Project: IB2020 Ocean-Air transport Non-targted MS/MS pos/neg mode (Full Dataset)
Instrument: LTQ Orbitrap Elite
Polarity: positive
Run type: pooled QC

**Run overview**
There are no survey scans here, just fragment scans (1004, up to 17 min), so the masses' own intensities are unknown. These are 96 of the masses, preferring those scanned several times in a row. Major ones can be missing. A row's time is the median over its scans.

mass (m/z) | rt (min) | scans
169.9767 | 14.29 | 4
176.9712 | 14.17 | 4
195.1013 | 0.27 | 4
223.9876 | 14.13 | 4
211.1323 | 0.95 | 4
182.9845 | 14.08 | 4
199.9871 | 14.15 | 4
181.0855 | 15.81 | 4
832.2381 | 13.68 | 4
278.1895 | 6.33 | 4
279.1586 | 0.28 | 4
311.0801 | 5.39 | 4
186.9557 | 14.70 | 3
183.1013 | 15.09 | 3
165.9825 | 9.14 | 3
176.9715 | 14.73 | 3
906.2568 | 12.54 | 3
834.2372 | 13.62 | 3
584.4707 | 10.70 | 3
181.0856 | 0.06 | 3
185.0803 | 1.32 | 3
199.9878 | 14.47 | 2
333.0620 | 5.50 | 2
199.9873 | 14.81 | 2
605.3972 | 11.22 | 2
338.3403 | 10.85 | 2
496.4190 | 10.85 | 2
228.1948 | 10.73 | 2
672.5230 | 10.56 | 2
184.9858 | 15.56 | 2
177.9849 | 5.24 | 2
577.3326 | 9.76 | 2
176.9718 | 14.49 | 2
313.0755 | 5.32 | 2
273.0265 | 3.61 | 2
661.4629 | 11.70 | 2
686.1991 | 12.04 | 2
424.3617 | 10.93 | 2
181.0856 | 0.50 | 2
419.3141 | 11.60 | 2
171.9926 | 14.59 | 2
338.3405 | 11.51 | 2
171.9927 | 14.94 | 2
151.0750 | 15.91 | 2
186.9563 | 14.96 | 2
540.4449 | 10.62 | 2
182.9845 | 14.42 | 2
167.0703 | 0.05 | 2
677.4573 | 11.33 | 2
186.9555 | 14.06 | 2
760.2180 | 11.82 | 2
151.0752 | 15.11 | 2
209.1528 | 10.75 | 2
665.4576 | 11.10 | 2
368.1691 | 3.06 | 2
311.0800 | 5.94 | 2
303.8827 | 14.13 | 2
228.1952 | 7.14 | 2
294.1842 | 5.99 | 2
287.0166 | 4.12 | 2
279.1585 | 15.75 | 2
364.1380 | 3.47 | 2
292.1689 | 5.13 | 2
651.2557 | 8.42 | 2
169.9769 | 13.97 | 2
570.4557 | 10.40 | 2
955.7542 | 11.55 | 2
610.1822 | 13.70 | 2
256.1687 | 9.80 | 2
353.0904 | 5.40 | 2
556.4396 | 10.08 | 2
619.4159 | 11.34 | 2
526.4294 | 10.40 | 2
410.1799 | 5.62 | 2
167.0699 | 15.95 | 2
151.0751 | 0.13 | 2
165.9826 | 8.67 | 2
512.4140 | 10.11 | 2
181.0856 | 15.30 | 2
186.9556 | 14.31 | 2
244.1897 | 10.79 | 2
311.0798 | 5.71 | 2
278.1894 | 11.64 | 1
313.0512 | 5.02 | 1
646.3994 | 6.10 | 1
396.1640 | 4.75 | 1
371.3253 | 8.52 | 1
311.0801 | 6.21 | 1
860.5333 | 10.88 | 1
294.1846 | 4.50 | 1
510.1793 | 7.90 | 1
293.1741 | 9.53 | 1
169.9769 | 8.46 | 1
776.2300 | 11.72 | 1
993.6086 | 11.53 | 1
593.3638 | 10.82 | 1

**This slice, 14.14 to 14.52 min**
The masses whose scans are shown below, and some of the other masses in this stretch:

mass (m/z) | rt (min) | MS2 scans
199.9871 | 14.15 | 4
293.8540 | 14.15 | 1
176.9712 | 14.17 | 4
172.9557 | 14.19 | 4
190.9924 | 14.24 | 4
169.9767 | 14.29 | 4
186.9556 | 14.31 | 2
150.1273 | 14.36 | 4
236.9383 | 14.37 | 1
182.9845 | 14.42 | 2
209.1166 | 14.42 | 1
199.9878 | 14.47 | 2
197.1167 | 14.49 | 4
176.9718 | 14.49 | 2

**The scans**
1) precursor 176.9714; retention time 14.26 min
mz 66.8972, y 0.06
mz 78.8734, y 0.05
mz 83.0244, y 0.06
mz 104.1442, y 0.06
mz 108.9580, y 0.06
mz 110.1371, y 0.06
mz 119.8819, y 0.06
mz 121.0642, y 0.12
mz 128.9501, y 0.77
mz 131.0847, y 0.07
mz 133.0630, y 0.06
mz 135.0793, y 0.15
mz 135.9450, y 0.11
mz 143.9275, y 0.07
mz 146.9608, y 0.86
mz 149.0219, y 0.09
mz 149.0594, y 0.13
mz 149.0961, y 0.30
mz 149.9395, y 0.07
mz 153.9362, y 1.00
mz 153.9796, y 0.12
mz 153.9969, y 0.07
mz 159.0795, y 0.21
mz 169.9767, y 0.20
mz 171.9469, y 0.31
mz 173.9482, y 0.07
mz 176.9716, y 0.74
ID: Likely inorganic or metal-containing ion.

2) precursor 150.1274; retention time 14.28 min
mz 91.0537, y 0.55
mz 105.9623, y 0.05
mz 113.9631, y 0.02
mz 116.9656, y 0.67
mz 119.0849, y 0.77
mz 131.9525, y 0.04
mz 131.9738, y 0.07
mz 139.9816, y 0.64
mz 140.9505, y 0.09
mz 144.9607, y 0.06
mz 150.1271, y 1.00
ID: The ion is C10H16N+.

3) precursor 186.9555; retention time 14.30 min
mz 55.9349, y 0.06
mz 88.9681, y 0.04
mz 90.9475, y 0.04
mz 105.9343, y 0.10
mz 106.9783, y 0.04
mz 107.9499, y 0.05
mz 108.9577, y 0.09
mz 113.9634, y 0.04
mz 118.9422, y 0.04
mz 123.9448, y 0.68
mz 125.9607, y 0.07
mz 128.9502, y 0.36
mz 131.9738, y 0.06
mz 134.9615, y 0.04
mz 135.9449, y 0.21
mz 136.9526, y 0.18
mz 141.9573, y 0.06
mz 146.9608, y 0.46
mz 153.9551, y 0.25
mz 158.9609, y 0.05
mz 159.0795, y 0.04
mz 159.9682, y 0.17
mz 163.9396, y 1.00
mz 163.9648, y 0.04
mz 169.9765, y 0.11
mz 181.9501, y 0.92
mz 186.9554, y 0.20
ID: Likely inorganic or metal-containing ion.

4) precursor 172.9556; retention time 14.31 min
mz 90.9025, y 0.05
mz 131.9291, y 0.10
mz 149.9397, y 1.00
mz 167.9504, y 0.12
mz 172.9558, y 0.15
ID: Likely inorganic or metal-containing ion.

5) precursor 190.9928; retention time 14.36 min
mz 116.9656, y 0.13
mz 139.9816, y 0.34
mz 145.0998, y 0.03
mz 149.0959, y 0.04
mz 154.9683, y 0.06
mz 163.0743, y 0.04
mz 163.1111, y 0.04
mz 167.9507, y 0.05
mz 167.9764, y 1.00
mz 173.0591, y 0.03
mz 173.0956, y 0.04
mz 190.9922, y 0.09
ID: Likely inorganic or metal-containing ion.

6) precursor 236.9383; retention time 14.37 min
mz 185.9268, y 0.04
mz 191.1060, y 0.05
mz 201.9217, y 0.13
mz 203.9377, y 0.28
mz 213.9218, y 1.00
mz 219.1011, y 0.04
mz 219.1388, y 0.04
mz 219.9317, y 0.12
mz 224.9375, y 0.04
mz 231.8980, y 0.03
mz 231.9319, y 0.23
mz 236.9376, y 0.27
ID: Likely inorganic or metal-containing ion.

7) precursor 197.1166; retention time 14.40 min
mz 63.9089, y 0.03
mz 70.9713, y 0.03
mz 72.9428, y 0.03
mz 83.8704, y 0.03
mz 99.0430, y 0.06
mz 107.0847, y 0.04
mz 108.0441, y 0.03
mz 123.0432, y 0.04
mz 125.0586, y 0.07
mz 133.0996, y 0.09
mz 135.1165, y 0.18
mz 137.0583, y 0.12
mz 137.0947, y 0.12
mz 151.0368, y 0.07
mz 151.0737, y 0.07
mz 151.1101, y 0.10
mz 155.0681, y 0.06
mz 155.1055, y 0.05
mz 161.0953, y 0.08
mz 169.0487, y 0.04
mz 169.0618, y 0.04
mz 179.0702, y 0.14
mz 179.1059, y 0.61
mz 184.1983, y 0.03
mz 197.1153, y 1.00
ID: Likely Loliolide, CC1(C)CC(O)CC2(C)OC(=O)C=C12 or a close isomer (C11H16O3, [M+H]+). Likely class: Benzofurans.
Chance of each structure for C11H16O3 [M+H]+:
  Loliolide, CC1(C)CC(O)CC2(C)OC(=O)C=C12 (0.42)
  not listed (0.58)
Peak formulas, by exact mass:
  99.0430: C5H7O2+ (C6H10O lost)
  107.0847: C8H11+ (C3H6O3 lost)
  123.0432: C7H7O2+ (C4H10O lost)
  125.0586: C7H9O2+ (C4H8O lost)
  133.0996: C10H13+ (CH2O2 + H2O lost)
  135.1165: C10H15+ (CH2O3 lost)
  137.0583: C8H9O2+ (C3H8O lost)
  137.0947: C9H13O+ (C2H4O2 lost)
  151.0737: C9H11O2+ (C2H6O lost)
  151.1101: C10H15O+ (CH2O2 lost)
  155.1055: C9H15O2+ (C2H2O lost)
  161.0953: C11H13O+ (2 H2O lost)
  179.1059: C11H15O2+ (H2O lost)
  197.1153: C11H17O3+ (precursor)

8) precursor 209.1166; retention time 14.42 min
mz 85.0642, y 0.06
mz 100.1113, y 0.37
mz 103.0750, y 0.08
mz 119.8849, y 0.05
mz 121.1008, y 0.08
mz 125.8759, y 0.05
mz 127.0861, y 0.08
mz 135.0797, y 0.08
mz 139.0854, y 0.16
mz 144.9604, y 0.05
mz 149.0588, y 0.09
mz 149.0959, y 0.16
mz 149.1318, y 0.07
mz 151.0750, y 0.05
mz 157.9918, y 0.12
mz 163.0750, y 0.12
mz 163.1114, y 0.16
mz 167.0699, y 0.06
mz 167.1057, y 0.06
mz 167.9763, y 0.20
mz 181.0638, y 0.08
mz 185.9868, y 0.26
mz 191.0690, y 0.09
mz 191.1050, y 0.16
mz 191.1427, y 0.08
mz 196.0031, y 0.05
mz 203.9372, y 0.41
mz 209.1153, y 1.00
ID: Tentative composition C12H17O3+.

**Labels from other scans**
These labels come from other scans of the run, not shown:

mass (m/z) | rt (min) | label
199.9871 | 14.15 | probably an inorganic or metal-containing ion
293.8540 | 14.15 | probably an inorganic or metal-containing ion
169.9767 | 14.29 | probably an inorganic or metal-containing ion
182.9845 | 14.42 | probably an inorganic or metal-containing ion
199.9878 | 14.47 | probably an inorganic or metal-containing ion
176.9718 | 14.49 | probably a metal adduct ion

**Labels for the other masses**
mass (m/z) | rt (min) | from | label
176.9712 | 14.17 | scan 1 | probably an inorganic or metal-containing ion
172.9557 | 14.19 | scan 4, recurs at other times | probably an inorganic or metal-containing ion (perhaps background, or a peak's tail)
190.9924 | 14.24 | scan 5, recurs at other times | probably an inorganic or metal-containing ion (perhaps background, or a peak's tail)
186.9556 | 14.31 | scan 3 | probably an inorganic or metal-containing ion
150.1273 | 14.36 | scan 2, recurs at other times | probably C10H16N+ (perhaps background, or a peak's tail)
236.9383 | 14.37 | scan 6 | probably an inorganic or metal-containing ion
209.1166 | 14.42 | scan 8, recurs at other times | tentatively C12H17O3+ (perhaps background, or a peak's tail)
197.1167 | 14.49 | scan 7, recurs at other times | likely Loliolide or an isomer, C11H16O3 [M+H]+ (perhaps background, or a peak's tail)